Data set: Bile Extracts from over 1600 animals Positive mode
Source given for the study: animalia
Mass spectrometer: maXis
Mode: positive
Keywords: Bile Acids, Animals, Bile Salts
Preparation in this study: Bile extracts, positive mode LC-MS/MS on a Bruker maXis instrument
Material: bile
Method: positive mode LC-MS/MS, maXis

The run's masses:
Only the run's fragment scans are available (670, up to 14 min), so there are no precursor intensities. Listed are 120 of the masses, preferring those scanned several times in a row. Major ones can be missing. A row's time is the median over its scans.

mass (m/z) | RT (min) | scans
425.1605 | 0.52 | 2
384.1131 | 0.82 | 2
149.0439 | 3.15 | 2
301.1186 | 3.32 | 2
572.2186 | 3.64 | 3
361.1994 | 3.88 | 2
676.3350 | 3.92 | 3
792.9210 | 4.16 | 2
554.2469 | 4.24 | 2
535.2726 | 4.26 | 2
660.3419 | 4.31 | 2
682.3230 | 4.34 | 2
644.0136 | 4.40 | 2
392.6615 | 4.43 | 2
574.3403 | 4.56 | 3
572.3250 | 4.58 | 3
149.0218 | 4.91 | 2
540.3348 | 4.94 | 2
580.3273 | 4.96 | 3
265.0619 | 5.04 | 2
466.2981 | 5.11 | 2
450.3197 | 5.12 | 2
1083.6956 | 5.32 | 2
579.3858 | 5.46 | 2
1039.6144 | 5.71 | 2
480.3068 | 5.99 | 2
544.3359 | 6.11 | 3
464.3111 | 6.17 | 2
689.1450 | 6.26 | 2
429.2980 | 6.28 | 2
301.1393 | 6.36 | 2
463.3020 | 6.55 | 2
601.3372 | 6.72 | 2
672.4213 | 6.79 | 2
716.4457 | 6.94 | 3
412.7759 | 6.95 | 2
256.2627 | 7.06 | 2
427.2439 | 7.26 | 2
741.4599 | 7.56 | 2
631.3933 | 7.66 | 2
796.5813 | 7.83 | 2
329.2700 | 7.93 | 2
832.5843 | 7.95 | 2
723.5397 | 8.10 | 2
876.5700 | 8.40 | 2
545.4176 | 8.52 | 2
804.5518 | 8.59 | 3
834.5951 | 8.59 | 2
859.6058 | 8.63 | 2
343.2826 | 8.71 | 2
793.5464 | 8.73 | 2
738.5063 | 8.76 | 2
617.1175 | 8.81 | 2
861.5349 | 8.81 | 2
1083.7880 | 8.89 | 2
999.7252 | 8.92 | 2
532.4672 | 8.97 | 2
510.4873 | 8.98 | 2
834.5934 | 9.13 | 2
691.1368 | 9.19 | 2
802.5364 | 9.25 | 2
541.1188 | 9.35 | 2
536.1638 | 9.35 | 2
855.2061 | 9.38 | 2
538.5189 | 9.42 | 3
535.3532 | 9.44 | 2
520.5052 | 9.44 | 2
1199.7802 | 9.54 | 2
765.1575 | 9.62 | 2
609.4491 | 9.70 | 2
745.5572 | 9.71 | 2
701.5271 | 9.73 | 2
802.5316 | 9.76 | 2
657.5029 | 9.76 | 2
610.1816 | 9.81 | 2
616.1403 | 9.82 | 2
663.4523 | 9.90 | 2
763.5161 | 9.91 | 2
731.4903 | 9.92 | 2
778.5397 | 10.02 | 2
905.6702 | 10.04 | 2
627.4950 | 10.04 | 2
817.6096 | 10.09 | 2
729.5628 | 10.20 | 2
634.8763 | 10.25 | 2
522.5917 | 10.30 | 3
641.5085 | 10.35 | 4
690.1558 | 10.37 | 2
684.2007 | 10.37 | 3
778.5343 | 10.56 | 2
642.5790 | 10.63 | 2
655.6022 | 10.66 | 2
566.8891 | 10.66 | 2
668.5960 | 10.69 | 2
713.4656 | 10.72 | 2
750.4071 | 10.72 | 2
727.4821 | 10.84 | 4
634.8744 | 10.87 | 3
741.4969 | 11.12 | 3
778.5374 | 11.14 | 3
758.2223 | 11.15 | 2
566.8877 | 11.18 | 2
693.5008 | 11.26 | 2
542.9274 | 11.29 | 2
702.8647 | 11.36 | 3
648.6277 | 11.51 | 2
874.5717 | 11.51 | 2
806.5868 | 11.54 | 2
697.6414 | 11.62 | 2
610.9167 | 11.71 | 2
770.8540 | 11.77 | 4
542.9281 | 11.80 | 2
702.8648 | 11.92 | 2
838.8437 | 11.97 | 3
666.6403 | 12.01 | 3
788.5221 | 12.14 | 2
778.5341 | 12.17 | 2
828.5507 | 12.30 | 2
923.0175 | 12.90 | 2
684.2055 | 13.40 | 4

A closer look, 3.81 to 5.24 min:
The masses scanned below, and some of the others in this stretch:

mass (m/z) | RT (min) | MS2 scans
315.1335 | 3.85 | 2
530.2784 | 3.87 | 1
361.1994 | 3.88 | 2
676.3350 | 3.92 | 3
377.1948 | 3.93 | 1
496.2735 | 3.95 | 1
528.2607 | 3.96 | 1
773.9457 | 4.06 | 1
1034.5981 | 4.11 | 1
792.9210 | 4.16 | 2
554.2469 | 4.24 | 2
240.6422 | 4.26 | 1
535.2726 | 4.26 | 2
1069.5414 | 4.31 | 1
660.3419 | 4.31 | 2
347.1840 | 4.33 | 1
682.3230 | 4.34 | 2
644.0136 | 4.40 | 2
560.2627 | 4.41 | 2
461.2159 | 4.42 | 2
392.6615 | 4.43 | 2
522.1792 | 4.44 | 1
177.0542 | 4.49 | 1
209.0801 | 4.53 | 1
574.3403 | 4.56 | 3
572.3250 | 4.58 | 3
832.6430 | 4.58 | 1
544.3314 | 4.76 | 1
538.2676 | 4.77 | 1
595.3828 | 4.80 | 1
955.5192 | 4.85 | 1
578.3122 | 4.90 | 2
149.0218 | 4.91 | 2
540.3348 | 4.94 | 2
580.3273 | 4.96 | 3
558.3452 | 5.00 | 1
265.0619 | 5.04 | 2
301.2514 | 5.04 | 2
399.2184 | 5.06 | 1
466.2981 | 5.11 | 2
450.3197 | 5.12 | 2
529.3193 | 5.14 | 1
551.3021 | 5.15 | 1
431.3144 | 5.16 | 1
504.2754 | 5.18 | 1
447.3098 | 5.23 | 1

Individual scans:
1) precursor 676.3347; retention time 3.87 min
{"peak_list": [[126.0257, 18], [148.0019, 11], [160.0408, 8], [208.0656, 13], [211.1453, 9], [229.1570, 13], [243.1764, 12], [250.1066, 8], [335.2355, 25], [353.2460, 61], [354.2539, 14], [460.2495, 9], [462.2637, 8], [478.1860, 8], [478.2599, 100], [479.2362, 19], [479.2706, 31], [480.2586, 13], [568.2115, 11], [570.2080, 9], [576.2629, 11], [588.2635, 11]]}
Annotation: Tentative composition C32H54NO12S+.
Fragment ions:
576.2629 C30H42NO8S+
479.2362 C21H37NO11+•
478.1860 C20H32NO12+
460.2495 C22H38NO9+
354.2539 C24H34O2+•
353.2460 C24H33O2+
335.2355 C24H31O+
250.1066 C13H16NO4+
243.1764 C14H27OS+
229.1570 C16H21O+
160.0408 C6H10NO2S+

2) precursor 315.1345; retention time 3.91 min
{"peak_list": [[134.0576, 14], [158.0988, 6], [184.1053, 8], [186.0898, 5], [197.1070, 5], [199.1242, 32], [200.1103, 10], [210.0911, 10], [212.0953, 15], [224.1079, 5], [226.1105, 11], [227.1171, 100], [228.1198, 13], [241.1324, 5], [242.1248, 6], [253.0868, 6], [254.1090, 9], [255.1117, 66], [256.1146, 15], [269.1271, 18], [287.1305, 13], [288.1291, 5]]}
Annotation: Ion C17H19N2O4+, likely [M+H]+ of C17H18N2O4; structure open. This scan alone may not settle the call.
Candidates for C17H18N2O4 [M+H]+, with the chance of each:
DMCM, CCc1c(C(=O)OC)ncc2[nH]c3cc(OC)c(OC)cc3c12: 0.19
CC(=O)OC1CCn2c3c(c(C)c21)C(=O)C(N1CC1)=C(C)C3=O: 0.04
something else: 0.77
Fragment ions:
269.1271 C16H17N2O2+
255.1117 C15H15N2O2+
241.1324 C15H17N2O+
227.1171 C14H15N2O+
210.0911 C14H12NO+
197.1070 C13H13N2+
186.0898 C12H12NO+

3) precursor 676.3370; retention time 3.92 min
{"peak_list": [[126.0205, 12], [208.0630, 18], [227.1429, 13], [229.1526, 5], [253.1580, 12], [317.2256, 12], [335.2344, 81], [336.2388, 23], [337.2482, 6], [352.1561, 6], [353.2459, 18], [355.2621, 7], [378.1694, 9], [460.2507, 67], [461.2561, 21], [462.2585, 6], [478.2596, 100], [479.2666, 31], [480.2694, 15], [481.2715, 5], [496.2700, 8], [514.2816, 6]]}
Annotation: Ion C32H54NO12S+, likely [M+H]+ of C32H53NO12S; structure open.
Fragment ions:
496.2700 C26H42NO6S+
479.2666 C23H43O8S+
460.2507 C22H38NO9+
378.1694 C20H28NO4S+
353.2459 C24H33O2+
335.2344 C24H31O+
317.2256 C24H29+
253.1580 C18H21O+
227.1429 C16H19O+
208.0630 C7H14NO4S+
126.0205 C2H8NO3S+

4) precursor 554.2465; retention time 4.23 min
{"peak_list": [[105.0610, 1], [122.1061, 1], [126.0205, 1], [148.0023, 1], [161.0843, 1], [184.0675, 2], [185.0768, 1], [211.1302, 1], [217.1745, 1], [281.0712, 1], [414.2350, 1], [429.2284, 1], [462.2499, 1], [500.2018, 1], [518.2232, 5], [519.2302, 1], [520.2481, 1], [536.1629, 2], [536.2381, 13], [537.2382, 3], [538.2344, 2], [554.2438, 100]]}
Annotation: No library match. Ranked ion formulas (unconfirmed): C29H36N3O8+, score 0.18. Losses from the precursor: 2 H2O to 518.2232.

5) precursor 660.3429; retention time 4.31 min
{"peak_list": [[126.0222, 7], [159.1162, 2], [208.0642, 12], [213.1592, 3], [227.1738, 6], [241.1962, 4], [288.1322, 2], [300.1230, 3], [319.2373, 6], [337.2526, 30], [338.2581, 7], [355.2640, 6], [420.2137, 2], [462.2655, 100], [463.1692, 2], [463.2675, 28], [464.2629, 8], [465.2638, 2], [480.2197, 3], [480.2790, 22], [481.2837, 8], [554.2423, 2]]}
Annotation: Tentative composition C32H54NO11S+.
Fragment ions:
480.2790 C22H42NO10+
355.2640 C21H39O2S+
241.1962 C15H29S+
126.0222 C2H8NO3S+

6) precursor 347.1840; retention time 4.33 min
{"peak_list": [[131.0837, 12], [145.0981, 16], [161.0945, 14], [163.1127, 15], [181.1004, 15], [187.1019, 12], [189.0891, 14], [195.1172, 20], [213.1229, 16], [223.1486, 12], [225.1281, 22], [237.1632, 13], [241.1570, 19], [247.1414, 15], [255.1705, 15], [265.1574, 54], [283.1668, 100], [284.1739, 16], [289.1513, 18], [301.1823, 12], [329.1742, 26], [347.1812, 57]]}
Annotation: Ion C20H27O5+, likely [M+H]+ of C20H26O5; structure open.
Fragment ions:
347.1812 precursor
329.1742 C20H25O4+
284.1739 C19H24O2+•
283.1668 C19H23O2+
265.1574 C19H21O+
241.1570 C17H21O+
237.1632 C18H21+
189.0891 C12H13O2+
181.1004 C14H13+
161.0945 C11H13O+
131.0837 C10H11+

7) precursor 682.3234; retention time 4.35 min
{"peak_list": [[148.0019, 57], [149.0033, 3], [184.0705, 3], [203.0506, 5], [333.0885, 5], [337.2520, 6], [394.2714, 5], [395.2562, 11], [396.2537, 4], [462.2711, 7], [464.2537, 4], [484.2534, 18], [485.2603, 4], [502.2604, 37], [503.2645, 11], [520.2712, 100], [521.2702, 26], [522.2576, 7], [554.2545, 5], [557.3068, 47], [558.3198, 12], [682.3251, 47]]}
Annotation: Ion C32H53NNaO11S+, likely [M+Na]+ of C32H53NO11S; structure open.
Candidates for C32H53NO11S [M+Na]+, with the chance of each:
CC(CCC(=O)NCCS(=O)(=O)O)C1CCC2C3C(=O)CC4CC(OC5OC(CO)C(O)C(O)C5O)CCC4(C)C3CCC12C (in silico): 0.14
CC(CCC(=O)NCCS(=O)(=O)O)C1CCC2C3C(OC4OC(CO)C(O)C(O)C4O)CC4CC(=O)CCC4(C)C3CCC12C (in silico): 0.04
something else: 0.82
Fragment ions:
682.3251 precursor
395.2562 C21H40NaO3S+

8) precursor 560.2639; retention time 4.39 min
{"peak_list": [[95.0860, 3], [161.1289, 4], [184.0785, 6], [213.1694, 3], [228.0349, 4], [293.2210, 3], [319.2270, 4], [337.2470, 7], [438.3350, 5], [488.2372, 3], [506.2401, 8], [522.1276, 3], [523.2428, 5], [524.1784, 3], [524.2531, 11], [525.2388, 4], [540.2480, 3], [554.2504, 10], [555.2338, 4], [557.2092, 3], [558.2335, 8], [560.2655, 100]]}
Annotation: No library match. Formula: undetermined. Small ions: 95.0860 C7H11+.

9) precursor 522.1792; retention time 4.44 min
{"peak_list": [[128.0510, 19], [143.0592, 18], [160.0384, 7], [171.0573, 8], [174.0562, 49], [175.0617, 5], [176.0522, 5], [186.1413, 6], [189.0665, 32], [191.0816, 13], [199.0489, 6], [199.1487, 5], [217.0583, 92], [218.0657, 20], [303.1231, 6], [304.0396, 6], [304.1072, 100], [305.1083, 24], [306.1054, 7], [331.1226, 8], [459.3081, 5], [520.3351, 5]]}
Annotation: Ion C26H28N5O5S+, likely [M+H]+ of C26H27N5O5S; structure open.
Fragment ions:
218.0657 C9H8N5O2+
191.0816 C10H11N2O2+
176.0522 C10H10NS+
171.0573 C7H11N2OS+
160.0384 C9H6NO2+
143.0592 C9H7N2+
128.0510 C6H10NS+

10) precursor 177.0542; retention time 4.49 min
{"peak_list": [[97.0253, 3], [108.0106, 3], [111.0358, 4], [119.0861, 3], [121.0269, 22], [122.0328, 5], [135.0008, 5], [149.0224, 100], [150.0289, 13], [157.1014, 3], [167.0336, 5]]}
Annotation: Ion formula C10H9O3+; adduct and structure open. This scan alone may not settle the call.
Candidates for C10H10O4 [M+H-H2O]+, with the chance of each:
Monoethyl phthalate, CCOC(=O)c1ccccc1C(=O)O: 0.32
something else: 0.68
Fragment ions:
149.0224 C8H5O3+
121.0269 C7H5O2+

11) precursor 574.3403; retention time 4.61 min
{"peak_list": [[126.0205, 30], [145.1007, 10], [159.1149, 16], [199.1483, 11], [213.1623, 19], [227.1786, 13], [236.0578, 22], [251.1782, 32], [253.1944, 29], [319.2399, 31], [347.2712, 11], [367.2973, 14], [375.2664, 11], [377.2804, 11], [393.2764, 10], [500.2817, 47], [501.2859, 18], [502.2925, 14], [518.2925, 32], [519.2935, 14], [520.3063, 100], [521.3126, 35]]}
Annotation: [M+H]+ of C29H51NO8S; probably CC(CCC(O)C(C)C(=O)NCCS(=O)(=O)O)C1CCC2C3C(O)CC4CC(O)CCC4(C)C3CC(O)C12C or a near isomer.
Candidates for C29H51NO8S [M+H]+, with the chance of each:
CC(CCC(O)C(C)C(=O)NCCS(=O)(=O)O)C1CCC2C3C(O)CC4CC(O)CCC4(C)C3CC(O)C12C: 0.15
something else: 0.85
Fragment ions:
520.3063 C29H46NO5S+
393.2764 C27H37O2+
377.2804 C27H37O+
375.2664 C27H35O+
367.2973 C26H39O+
347.2712 C26H35+
253.1944 C19H25+
251.1782 C19H23+
236.0578 C8H14NO5S+
227.1786 C17H23+
213.1623 C16H21+
159.1149 C12H15+
145.1007 C11H13+
126.0205 C2H8NO3S+

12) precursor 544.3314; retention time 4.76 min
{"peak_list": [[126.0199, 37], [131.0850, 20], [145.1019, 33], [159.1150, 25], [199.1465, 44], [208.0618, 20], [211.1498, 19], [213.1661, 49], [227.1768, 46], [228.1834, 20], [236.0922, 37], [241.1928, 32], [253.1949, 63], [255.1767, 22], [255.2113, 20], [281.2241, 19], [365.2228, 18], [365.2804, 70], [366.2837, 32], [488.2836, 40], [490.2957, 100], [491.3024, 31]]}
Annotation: Tentative composition C28H50NO7S+. Class: Steroids and steroid derivatives.
Candidates for C28H49NO7S [M+H]+, with the chance of each:
CCC1C(O)C2C3CCC(C(C)CCC(=O)NCCS(=O)(=O)O)C3(C)CC(O)C2C2(C)CCC(O)CC12: 0.21
CC(CC(C)C1CCC2C3C(O)C(C)C4CC(O)CCC4(C)C3CC(O)C12C)C(=O)NCCS(=O)(=O)O: 0.05
CC(CCCCC(=O)NCCS(=O)(=O)O)C1CCC2C3C(O)CC4CC(O)CCC4(C)C3CC(O)C12C (in silico): 0.04
something else: 0.70
Fragment ions:
491.3024 C25H47O7S+
490.2957 C28H44NO4S+
365.2804 C26H37O+
281.2241 C21H29+
255.2113 C16H31S+
255.1767 C15H27OS+
253.1949 C19H25+
241.1928 C18H25+
236.0922 C9H18NO4S+
227.1768 C17H23+
213.1661 C13H25S+
211.1498 C13H23S+
208.0618 C7H14NO4S+
199.1465 C15H19+
159.1150 C12H15+
131.0850 C10H11+

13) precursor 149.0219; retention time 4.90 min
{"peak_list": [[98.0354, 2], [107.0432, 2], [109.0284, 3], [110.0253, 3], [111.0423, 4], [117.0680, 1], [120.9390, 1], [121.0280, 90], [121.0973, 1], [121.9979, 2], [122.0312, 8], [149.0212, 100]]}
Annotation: Tentative composition C8H5O3+. This scan alone may not settle the call.
Fragment ions:
149.0212 precursor
121.0280 C7H5O2+

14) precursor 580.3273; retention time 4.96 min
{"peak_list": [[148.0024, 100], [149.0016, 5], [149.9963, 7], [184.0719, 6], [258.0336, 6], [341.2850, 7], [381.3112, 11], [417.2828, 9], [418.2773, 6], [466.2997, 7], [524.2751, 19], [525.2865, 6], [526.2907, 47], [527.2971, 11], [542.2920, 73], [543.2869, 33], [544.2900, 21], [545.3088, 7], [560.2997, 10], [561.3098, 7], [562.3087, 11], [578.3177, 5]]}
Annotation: Tentatively CC(CCCC(C)C1CCC2C3C(O)CC4CC(O)CCC4(C)C3CC(O)C12C)C(=O)NCCS(=O)(=O)O or a related isomer (C29H51NO7S, [M+Na]+). Class: Steroids and steroid derivatives.
Candidates for C29H51NO7S [M+Na]+, with the chance of each:
CC(CCCC(C)C1CCC2C3C(O)CC4CC(O)CCC4(C)C3CC(O)C12C)C(=O)NCCS(=O)(=O)O: 0.10
CC(CCC(O)C(C)C(=O)NCCS(=O)(=O)O)C1CCC2C3C(O)CC4CC(O)CCC4(C)C3CCC12C (in silico): 0.05
something else: 0.85
Fragment ions:
525.2865 C28H45O7S+
417.2828 C22H41O7+
341.2850 C21H41OS+
149.0016 C6H6NaOS+

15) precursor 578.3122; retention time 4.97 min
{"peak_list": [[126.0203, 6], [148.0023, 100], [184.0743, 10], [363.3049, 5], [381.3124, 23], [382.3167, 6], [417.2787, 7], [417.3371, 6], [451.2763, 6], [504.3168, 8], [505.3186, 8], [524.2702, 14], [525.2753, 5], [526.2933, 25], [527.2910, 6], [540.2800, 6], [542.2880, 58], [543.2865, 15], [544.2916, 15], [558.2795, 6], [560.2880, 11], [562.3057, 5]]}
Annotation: Tentative composition C29H49NNaO7S+.
Fragment ions:
126.0203 C2H8NO3S+

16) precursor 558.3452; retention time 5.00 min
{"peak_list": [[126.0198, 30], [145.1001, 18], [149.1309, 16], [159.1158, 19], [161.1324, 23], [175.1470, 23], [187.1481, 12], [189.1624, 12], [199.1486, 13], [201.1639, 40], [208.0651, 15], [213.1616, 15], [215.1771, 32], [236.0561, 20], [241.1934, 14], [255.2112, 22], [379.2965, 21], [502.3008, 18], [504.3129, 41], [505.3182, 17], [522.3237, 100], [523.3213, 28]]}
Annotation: Comes out with scan 14, and the two masses fit one molecule, C29H51NO7S, as [M+Na]+ there and [M+H]+ here. So this ion is probably C29H52NO7S+.
Fragment ions:
522.3237 C29H48NO5S+
504.3129 C29H46NO4S+
255.2112 C16H31S+
241.1934 C18H25+
215.1771 C16H23+
213.1616 C16H21+
201.1639 C15H21+
189.1624 C14H21+
187.1481 C14H19+
175.1470 C13H19+
161.1324 C12H17+
159.1158 C12H15+
149.1309 C11H17+
145.1001 C11H13+

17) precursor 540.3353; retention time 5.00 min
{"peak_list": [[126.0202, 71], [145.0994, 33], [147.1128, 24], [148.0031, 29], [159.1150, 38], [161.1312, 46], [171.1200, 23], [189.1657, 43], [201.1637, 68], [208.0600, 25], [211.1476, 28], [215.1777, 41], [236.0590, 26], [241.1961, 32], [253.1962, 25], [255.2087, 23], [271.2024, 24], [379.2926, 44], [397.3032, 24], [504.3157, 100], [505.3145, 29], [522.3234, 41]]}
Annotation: Ion formula C29H50NO6S+; adduct and structure open.
Fragment ions:
522.3234 C29H48NO5S+
271.2024 C19H27O+
255.2087 C19H27+
253.1962 C16H29S+
241.1961 C15H29S+
215.1777 C16H23+
211.1476 C16H19+
208.0600 C10H10NO4+
201.1637 C15H21+
189.1657 C11H25S+
171.1200 C10H19S+
161.1312 C12H17+
159.1150 C12H15+
145.0994 C11H13+
126.0202 C2H8NO3S+

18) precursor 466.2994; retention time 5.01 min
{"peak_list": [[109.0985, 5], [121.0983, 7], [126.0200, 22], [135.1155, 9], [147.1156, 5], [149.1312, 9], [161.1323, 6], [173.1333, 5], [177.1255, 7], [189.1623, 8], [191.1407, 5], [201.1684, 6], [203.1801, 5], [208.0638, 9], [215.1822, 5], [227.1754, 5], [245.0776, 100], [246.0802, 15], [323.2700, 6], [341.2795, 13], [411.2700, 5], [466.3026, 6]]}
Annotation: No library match. Formula: undetermined. Small ions: 161.1323 C12H17+, 149.1312 C11H17+, 135.1155 C10H15+.

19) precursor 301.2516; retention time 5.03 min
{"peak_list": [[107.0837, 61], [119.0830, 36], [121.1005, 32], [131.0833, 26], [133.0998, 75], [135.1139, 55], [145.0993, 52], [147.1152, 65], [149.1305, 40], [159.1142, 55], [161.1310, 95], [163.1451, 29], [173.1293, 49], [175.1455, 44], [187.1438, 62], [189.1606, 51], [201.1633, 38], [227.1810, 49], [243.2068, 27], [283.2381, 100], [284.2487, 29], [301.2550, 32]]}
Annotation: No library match. Formula: undetermined. Small ions: 161.1310 C12H17+, 147.1152 C11H15+, 133.0998 C10H13+, 121.1005 C9H13+.

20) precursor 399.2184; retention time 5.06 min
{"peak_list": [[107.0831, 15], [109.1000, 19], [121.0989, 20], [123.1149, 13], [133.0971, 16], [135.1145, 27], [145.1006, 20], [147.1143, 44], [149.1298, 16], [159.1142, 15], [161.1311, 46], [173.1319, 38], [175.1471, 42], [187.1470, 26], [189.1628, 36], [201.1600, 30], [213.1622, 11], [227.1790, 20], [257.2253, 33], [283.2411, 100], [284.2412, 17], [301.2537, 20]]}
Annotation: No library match. Formula: undetermined. Small ions: 173.1319 C13H17+, 161.1311 C12H17+, 145.1006 C11H13+, 109.1000 C8H13+.

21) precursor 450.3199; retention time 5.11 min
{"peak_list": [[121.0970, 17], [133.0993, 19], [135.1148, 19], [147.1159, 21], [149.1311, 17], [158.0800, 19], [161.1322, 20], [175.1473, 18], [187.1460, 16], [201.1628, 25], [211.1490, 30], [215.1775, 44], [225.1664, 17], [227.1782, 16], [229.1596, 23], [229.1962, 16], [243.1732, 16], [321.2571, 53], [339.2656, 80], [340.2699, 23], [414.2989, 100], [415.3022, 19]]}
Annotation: Likely Glycoursodeoxycholic acid, CC(CCC(=O)NCC(=O)O)C1CCC2C3C(O)CC4CC(O)CCC4(C)C3CCC12C (C26H43NO5, [M+H]+). Class: Steroids and steroid derivatives.
Candidates for C26H43NO5 [M+H]+, with the chance of each:
Glycoursodeoxycholic acid, CC(CCC(=O)NCC(=O)O)C1CCC2C3C(O)CC4CC(O)CCC4(C)C3CCC12C: 0.82
glycodeoxycholic acid, CC(CCC(=O)NCC(=O)O)C1CCC2C3CCC4CC(O)CCC4(C)C3CC(O)C12C: 0.03
something else: 0.15
Fragment ions:
414.2989 C26H40NO3+
339.2656 C24H35O+
321.2571 C24H33+
243.1732 C17H23O+
227.1782 C17H23+
215.1775 C16H23+
201.1628 C15H21+
187.1460 C14H19+
175.1473 C13H19+
161.1322 C12H17+
158.0800 C7H12NO3+ (*C(C)CCC(=O)NCC(=O)O)
149.1311 C11H17+
147.1159 C11H15+
133.0993 C10H13+

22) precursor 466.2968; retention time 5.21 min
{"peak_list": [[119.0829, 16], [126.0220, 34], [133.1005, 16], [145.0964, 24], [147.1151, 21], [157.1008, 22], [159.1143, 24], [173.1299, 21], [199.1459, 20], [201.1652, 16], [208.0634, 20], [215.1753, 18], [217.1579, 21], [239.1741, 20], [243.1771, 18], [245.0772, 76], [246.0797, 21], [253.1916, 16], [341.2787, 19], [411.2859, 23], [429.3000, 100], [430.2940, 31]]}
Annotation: Tentative composition C26H44NO4S+. This scan alone may not settle the call.

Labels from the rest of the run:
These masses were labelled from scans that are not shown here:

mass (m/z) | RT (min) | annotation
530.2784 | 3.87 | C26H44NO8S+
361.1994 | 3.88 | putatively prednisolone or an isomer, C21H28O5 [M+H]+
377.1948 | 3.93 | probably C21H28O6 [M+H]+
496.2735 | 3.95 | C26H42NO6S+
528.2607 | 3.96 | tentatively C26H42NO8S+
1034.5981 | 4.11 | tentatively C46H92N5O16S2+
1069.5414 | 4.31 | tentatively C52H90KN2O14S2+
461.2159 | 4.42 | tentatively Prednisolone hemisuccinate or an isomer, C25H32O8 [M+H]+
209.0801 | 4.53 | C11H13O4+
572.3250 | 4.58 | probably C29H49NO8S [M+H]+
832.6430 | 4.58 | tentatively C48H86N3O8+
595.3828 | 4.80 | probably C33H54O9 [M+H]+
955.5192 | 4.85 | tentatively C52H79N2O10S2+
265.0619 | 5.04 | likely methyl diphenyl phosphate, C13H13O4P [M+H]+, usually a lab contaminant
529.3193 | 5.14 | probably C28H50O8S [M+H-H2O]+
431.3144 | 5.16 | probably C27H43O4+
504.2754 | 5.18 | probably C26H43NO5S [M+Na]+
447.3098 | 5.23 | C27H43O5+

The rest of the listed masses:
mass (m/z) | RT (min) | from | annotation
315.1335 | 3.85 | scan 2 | probably C17H18N2O4 [M+H]+
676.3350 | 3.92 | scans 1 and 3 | probably C32H53NO12S [M+H]+
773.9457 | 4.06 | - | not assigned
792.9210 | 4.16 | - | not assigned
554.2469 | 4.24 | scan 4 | not assigned
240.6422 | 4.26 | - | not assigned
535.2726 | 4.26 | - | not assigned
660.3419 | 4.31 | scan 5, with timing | probably [M+H]+ of the molecule that gives 682.3230 (C32H53NO11S)
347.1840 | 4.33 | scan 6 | probably C20H26O5 [M+H]+
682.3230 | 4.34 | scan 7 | probably C32H53NO11S [M+Na]+
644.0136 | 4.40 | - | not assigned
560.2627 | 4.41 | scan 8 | not assigned
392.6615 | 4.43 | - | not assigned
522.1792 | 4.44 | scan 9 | probably C26H27N5O5S [M+H]+
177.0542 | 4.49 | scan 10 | probably C10H9O3+
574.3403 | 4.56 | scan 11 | likely CC(CCC(O)C(C)C(=O)NCCS(=O)(=O)O)C1CCC2C3C(O)CC4CC(O)CCC4(C)C3CC(O)C12C or an isomer, C29H51NO8S [M+H]+
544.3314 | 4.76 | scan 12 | tentatively C28H50NO7S+
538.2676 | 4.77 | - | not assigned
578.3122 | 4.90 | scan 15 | tentatively C29H49NNaO7S+
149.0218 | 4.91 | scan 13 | tentatively C8H5O3+
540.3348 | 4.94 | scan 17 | C29H50NO6S+
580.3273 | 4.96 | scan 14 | tentatively CC(CCCC(C)C1CCC2C3C(O)CC4CC(O)CCC4(C)C3CC(O)C12C)C(=O)NCCS(=O)(=O)O or an isomer, C29H51NO7S [M+Na]+
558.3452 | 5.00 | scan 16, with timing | probably [M+H]+ of the molecule that gives 580.3273 (C29H51NO7S)
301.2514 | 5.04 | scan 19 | not assigned
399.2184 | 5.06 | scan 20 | not assigned
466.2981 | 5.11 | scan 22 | tentatively C26H44NO4S+
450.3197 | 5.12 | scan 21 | likely Glycoursodeoxycholic acid, C26H43NO5 [M+H]+
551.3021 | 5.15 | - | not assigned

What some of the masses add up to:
- At 4.34 min, 2 masses probably come from one molecule, C32H53NO11S: 682.3230 [M+Na]+ and 660.3419 [M+H]+.
- At 4.96 min, 2 masses probably come from one molecule, tentatively CC(CCCC(C)C1CCC2C3C(O)CC4CC(O)CCC4(C)C3CC(O)C12C)C(=O)NCCS(=O)(=O)O or an isomer (C29H51NO7S): 580.3273 [M+Na]+ and 558.3452 [M+H]+.